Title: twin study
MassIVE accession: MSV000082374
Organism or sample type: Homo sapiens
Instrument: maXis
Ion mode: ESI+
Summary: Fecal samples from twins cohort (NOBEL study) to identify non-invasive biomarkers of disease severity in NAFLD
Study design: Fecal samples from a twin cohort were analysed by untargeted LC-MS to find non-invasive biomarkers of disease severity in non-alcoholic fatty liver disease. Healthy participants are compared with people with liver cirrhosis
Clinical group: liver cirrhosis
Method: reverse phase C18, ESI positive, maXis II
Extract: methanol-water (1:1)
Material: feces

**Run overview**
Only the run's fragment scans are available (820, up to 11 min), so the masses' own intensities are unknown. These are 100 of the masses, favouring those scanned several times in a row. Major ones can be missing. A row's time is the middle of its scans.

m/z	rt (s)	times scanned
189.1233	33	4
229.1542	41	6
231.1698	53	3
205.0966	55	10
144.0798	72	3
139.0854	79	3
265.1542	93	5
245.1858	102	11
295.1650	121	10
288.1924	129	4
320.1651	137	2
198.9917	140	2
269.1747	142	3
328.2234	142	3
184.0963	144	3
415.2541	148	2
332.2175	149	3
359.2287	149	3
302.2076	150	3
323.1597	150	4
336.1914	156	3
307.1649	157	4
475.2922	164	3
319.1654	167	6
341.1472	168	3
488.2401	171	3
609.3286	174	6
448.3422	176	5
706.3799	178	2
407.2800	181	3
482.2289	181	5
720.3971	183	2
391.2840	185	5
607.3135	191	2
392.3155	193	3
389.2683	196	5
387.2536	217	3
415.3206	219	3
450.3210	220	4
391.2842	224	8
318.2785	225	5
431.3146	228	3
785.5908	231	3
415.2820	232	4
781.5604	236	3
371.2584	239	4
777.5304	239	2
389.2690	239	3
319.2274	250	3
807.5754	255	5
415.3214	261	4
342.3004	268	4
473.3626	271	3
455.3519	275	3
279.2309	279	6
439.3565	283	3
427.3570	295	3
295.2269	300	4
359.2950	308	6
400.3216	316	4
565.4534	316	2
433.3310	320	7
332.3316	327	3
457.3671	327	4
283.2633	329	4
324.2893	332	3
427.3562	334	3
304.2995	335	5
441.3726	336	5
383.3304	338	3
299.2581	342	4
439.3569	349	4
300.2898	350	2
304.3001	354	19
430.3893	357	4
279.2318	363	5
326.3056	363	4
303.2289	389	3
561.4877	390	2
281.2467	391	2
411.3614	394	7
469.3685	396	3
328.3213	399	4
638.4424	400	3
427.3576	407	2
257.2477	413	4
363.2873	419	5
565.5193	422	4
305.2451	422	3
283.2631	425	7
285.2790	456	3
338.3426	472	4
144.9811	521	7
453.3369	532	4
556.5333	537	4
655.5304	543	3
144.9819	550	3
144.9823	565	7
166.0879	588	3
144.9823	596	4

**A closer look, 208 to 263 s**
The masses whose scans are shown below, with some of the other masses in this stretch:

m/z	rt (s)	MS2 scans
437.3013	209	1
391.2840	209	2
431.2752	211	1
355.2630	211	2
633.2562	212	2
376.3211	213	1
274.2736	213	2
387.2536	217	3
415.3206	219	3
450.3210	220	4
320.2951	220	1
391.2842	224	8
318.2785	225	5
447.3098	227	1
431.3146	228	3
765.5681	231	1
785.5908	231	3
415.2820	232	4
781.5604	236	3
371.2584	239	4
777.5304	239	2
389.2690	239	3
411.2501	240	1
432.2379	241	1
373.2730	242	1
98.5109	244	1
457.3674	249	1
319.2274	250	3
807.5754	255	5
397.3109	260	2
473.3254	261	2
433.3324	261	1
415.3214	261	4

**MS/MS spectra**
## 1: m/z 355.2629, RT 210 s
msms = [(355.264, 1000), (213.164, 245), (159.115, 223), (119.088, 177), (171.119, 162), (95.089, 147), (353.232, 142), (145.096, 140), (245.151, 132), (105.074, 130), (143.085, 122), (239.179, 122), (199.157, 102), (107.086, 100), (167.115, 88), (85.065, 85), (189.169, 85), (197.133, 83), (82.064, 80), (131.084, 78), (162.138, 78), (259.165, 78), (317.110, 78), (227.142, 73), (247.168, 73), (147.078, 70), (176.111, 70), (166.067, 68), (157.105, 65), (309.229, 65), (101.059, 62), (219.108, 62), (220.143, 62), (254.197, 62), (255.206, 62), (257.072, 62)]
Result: Fragments with one fitting formula: 159.115 C12H15+, 145.096 C6H13N2O2+, 143.085 C11H11+, 131.084 C10H11+, 107.086 C8H11+, 85.065 C5H9O+. Formula: undetermined. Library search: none.

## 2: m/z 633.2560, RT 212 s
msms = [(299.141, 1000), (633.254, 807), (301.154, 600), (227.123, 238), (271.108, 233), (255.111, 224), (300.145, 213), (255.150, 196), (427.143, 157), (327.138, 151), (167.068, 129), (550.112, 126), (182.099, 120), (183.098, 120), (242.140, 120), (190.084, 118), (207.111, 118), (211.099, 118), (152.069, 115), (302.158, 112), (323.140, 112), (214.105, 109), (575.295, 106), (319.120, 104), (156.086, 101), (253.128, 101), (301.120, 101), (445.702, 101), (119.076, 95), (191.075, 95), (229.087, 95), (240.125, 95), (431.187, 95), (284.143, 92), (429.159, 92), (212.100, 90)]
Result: Best ion formula, uncertain: C33H37N4O9+. This spectrum alone may not be enough to confirm it.
Fragment ions:
  152.069 = C8H10NO2+
  183.098 = C8H13N3O2+•
  191.075 = C5H11N4O4+
  207.111 = C11H15N2O2+
  227.123 = C7H19N2O6+
  242.140 = C15H18N2O+•
  255.111 = C15H15N2O2+
  271.108 = C15H15N2O3+
  299.141 = C22H19O+
  301.120 = C21H17O2+
  301.154 = C17H21N2O3+
  319.120 = C23H15N2+
  323.140 = C24H19O+
  427.143 = C17H23N4O9+
  429.159 = C17H25N4O9+
  633.254 = C33H37N4O9+ precursor

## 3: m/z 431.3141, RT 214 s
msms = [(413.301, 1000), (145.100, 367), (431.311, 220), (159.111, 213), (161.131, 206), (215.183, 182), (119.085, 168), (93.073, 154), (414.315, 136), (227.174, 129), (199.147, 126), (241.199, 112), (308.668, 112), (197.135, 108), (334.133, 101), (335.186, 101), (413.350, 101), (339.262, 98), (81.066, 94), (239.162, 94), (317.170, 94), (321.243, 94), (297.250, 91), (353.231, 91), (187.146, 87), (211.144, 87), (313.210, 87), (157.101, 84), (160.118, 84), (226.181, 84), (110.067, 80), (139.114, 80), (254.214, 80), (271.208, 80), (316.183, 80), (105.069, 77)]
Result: Best ion formula, uncertain: C27H43O4+.
Fragment ions:
  105.069 = C8H9+
  119.085 = C9H11+
  145.100 = C11H13+
  161.131 = C12H17+
  199.147 = C15H19+
  239.162 = C14H23O3+
  413.301 = C27H41O3+
  431.311 = C27H43O4+ precursor

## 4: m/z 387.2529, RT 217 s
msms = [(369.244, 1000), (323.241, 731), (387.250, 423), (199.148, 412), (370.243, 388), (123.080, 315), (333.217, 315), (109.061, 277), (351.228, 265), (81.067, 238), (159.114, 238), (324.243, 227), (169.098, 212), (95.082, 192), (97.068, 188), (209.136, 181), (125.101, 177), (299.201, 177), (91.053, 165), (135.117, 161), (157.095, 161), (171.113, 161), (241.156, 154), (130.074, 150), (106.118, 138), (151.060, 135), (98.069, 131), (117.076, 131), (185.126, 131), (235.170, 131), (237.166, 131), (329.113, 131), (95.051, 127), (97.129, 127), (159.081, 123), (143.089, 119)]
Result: The ion is C24H35O4+. Much of the strong signal is not assigned to this ion.

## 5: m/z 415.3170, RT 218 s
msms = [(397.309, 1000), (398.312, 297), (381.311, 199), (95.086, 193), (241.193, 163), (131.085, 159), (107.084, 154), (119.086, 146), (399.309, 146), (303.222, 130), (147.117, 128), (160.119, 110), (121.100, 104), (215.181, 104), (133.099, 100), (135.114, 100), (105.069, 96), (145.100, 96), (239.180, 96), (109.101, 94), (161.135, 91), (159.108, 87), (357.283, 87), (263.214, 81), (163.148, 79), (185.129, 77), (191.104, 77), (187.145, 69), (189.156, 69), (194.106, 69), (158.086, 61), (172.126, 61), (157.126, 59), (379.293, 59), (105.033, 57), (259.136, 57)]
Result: Fragments with one fitting formula: 147.117 C11H15+, 145.100 C11H13+, 131.085 C10H11+, 121.100 C9H13+, 109.101 C8H13+, 105.069 C8H9+. Formula: undetermined. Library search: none.

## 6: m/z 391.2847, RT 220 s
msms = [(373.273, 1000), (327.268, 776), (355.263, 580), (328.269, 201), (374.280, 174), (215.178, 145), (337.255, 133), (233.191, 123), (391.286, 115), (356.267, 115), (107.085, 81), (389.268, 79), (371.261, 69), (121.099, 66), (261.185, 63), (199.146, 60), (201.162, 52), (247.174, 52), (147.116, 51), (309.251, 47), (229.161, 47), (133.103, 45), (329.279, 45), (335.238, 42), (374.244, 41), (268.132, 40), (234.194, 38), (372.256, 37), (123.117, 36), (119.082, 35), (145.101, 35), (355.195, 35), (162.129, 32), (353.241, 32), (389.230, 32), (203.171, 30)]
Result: The ion is C24H39O4+.
Fragment ions:
  107.085 = C8H11+
  147.116 = C11H15+
  199.146 = C15H19+
  201.162 = C15H21+
  215.178 = C16H23+
  261.185 = C17H25O2+
  327.268 = C23H35O+
  355.263 = C24H35O2+
  373.273 = C24H37O3+
  374.280 = C24H38O3+•
  391.286 = C24H39O4+ precursor

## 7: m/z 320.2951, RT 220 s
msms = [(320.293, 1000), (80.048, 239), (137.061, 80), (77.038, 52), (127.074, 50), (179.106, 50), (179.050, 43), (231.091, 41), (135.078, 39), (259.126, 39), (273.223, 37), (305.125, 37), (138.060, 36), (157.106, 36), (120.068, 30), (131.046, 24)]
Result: Best ion formula, uncertain: C21H38NO+. A better scan would help confirm this.

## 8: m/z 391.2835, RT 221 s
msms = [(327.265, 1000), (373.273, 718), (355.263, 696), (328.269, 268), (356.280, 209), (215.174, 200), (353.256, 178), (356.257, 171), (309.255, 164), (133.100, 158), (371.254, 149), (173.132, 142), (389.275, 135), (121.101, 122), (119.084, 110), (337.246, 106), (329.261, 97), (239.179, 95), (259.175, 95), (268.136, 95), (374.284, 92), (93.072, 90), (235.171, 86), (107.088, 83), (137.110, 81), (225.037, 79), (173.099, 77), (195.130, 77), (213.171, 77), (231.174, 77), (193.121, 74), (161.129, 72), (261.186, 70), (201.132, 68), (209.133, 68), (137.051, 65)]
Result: The ion is C24H39O4+.
Fragment ions:
  119.084 = C9H11+
  121.101 = C9H13+
  133.100 = C10H13+
  173.132 = C13H17+
  193.121 = C12H17O2+
  309.255 = C23H33+
  327.265 = C23H35O+
  373.273 = C24H37O3+

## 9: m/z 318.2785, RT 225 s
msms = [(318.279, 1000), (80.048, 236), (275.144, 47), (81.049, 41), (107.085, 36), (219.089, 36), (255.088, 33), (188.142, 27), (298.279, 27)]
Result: The ion is C21H36NO+.
Fragment ions:
  80.048 = C5H6N+
  107.085 = C8H11+
  188.142 = C13H18N+
  318.279 = C21H36NO+ precursor

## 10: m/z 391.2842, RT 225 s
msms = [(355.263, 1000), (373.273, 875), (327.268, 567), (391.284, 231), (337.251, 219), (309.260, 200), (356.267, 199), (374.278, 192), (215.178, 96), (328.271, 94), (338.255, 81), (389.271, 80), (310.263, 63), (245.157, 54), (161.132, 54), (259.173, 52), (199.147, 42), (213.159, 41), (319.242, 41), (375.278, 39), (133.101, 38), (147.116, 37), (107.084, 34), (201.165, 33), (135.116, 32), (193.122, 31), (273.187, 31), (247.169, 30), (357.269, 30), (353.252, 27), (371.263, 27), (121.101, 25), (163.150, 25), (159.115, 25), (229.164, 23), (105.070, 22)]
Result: Level 3: C24H38O4 | [M+H]+ | 12-Ketolithocholic acid or isomer | CC(CCC(=O)O)C1CCC2C3CCC4CC(O)CCC4(C)C3CC(=O)C12C.
Fragment ions:
  161.132 = C12H17+
  193.122 = C12H17O2+
  199.147 = C15H19+
  215.178 = C16H23+
  247.169 = C16H23O2+
  319.242 = C24H31+
  327.268 = C23H35O+
  337.251 = C24H33O+
  355.263 = C24H35O2+
  373.273 = C24H37O3+
  391.284 = C24H39O4+ precursor

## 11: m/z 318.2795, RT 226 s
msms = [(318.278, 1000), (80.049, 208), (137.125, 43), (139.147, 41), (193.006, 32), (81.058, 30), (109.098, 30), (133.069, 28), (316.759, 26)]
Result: The ion is C21H36NO+.
Fragment ions:
  80.049 = C5H6N+
  139.147 = C10H19+
  318.278 = C21H36NO+ precursor

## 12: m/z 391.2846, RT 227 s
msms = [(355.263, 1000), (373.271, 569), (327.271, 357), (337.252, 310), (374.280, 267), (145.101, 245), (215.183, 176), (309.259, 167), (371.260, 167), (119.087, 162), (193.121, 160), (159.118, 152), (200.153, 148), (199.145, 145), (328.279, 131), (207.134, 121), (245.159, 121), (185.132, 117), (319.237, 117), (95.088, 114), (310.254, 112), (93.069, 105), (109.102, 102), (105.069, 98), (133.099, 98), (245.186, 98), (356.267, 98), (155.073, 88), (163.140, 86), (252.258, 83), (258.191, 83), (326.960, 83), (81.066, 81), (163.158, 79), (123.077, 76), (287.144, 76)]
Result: The ion is C24H39O4+.
Fragment ions:
  93.069 = C7H9+
  105.069 = C8H9+
  145.101 = C11H13+
  185.132 = C14H17+
  193.121 = C12H17O2+
  337.252 = C24H33O+
  355.263 = C24H35O2+
  373.271 = C24H37O3+
  374.280 = C24H38O3+•

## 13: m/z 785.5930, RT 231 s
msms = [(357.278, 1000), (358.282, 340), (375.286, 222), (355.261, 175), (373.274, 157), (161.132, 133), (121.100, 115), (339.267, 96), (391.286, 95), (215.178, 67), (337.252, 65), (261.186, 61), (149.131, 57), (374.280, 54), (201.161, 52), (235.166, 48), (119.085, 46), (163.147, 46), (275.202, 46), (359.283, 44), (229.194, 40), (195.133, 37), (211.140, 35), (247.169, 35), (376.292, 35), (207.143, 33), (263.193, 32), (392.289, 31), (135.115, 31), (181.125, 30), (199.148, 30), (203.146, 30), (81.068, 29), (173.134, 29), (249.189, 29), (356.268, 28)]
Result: The ion is C48H81O8+. Class: Steroids and steroid derivatives.
Fragment ions:
  119.085 = C9H11+
  121.100 = C9H13+
  149.131 = C11H17+
  161.132 = C12H17+
  163.147 = C12H19+
  215.178 = C16H23+
  229.194 = C17H25+
  235.166 = C15H23O2+
  337.252 = C24H33O+
  339.267 = C24H35O+
  355.261 = C24H35O2+
  357.278 = C24H37O2+
  375.286 = C24H39O3+

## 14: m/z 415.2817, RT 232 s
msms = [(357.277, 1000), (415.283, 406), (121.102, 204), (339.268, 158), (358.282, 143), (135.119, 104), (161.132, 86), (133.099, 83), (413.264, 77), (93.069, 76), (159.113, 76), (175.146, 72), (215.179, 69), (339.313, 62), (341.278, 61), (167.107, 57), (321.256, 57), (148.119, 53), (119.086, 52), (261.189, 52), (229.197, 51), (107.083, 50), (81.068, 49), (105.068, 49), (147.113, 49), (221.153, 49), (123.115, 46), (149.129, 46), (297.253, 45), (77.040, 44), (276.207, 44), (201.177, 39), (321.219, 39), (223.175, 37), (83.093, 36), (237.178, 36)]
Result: Likely ChenoDeoxyCholic acid, CC(CCC(=O)O)C1CCC2C3C(O)CC4CC(O)CCC4(C)C3CCC12C or a close isomer (C24H40O4, [M+Na]+).
Fragment ions:
  93.069 = C7H9+
  123.115 = C9H15+
  161.132 = C12H17+
  221.153 = C14H21O2+
  321.256 = C24H33+
  341.278 = C22H38NaO+
  357.277 = C24H37O2+
  415.283 = C24H40NaO4+ precursor

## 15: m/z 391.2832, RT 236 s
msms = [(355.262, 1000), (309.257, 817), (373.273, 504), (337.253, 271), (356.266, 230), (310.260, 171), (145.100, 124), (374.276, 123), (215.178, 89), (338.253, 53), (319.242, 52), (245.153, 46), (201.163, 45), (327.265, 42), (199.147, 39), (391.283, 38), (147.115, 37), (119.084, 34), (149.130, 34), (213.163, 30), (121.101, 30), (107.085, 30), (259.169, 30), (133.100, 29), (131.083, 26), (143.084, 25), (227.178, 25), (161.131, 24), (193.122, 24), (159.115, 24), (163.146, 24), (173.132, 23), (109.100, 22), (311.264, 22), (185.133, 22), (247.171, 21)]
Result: C24H38O4, seen as [M+H]+. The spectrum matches 12-Ketolithocholic acid, CC(CCC(=O)O)C1CCC2C3CCC4CC(O)CCC4(C)C3CC(=O)C12C (MSI level 2).
Fragment ions:
  145.100 = C11H13+
  161.131 = C12H17+
  163.146 = C12H19+
  193.122 = C12H17O2+
  199.147 = C15H19+
  201.163 = C15H21+
  213.163 = C16H21+
  215.178 = C16H23+
  227.178 = C17H23+
  245.153 = C16H21O2+
  259.169 = C17H23O2+
  309.257 = C23H33+
  319.242 = C24H31+
  327.265 = C23H35O+
  355.262 = C24H35O2+
  373.273 = C24H37O3+
  391.283 = C24H39O4+ precursor

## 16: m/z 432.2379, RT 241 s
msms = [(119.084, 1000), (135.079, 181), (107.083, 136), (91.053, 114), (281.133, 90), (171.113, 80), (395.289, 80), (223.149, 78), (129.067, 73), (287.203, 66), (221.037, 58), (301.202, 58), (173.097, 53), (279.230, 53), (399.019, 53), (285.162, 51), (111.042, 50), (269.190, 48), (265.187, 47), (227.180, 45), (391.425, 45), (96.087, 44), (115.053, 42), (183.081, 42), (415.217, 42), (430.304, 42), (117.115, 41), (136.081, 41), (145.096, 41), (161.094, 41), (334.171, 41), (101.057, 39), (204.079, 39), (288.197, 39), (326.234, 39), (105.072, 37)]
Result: The ion is C24H34NO6+.
Fragment ions:
  91.053 = C7H7+
  115.053 = C9H7+
  119.084 = C9H11+
  135.079 = C9H11O+
  269.190 = C19H25O+
  279.230 = C18H31O2+
  285.162 = C22H21+

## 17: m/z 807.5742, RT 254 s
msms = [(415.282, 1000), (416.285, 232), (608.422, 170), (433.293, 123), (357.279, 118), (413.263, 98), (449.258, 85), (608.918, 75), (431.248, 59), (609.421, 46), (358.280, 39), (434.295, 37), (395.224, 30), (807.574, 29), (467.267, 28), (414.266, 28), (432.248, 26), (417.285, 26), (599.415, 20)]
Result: The ion is C48H80NaO8+.
Fragment ions:
  413.263 = C24H38NaO4+
  433.293 = C26H41O5+
  807.574 = C48H80NaO8+ precursor

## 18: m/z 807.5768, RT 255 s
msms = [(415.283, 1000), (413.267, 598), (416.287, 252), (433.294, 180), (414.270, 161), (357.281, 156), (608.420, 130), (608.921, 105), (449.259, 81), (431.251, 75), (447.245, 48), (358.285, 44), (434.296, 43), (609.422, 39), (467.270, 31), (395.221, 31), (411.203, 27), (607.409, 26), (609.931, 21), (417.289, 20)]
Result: The ion is C48H80NaO8+. Class: Steroids and steroid derivatives.
Fragment ions:
  413.267 = C26H37O4+
  415.283 = C26H39O4+
  431.251 = C27H36NaO3+
  433.294 = C26H41O5+

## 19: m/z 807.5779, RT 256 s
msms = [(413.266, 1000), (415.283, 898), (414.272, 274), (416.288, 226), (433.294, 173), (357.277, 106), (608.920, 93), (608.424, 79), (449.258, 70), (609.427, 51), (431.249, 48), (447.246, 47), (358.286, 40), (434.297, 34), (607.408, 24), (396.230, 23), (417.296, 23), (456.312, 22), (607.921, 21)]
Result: The ion is C48H80NaO8+.
Fragment ions:
  357.277 = C24H37O2+
  413.266 = C26H37O4+
  415.283 = C26H39O4+
  433.294 = C26H41O5+
  447.246 = C27H36NaO4+
  609.427 = C33H62NaO8+

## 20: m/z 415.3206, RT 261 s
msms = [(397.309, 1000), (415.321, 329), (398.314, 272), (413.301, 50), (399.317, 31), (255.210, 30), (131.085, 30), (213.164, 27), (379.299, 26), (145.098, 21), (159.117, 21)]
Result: The ion is C27H43O3+.
Fragment ions:
  397.309 = C27H41O2+
  415.321 = C27H43O3+ precursor

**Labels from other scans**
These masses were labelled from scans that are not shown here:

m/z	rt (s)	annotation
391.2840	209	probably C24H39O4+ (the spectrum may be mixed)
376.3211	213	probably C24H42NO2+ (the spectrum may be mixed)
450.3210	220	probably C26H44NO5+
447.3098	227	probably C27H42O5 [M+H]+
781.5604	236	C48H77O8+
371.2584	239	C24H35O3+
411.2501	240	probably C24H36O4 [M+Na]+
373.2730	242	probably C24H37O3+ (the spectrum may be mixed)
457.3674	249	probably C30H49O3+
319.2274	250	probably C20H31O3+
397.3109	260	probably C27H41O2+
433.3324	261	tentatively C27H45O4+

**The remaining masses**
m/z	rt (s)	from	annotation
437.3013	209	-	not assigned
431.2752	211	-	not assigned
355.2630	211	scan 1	not assigned
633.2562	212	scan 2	tentatively C33H37N4O9+
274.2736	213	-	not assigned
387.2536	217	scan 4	probably C24H35O4+ (the spectrum may be mixed)
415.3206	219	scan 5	not assigned
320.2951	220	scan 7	tentatively C21H38NO+
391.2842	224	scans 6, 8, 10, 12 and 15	putatively 12-Ketolithocholic acid, C24H38O4 [M+H]+
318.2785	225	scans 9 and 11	C21H36NO+
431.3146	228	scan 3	tentatively C27H43O4+
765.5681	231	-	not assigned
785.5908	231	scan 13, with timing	probably [2M+H]+ of the molecule that gives 415.2820 (likely ChenoDeoxyCholic acid or an isomer)
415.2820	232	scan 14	likely ChenoDeoxyCholic acid or an isomer, C24H40O4 [M+Na]+
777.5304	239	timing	probably [2M+H]+ of the molecule that gives 411.2501 (C24H36O4)
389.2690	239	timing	probably [M+H]+ of the molecule that gives 411.2501 (C24H36O4)
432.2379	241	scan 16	C24H34NO6+
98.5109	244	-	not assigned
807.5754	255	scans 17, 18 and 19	C48H80NaO8+
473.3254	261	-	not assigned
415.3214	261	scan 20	C27H43O3+

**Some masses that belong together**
- At 232 s, 2 masses probably come from one molecule, likely ChenoDeoxyCholic acid or an isomer (C24H40O4): 415.2820 [M+Na]+ and 785.5908 [2M+H]+.
- At 240 s, 3 masses probably come from one molecule, C24H36O4: 411.2501 [M+Na]+, 389.2690 [M+H]+ and 777.5304 [2M+H]+.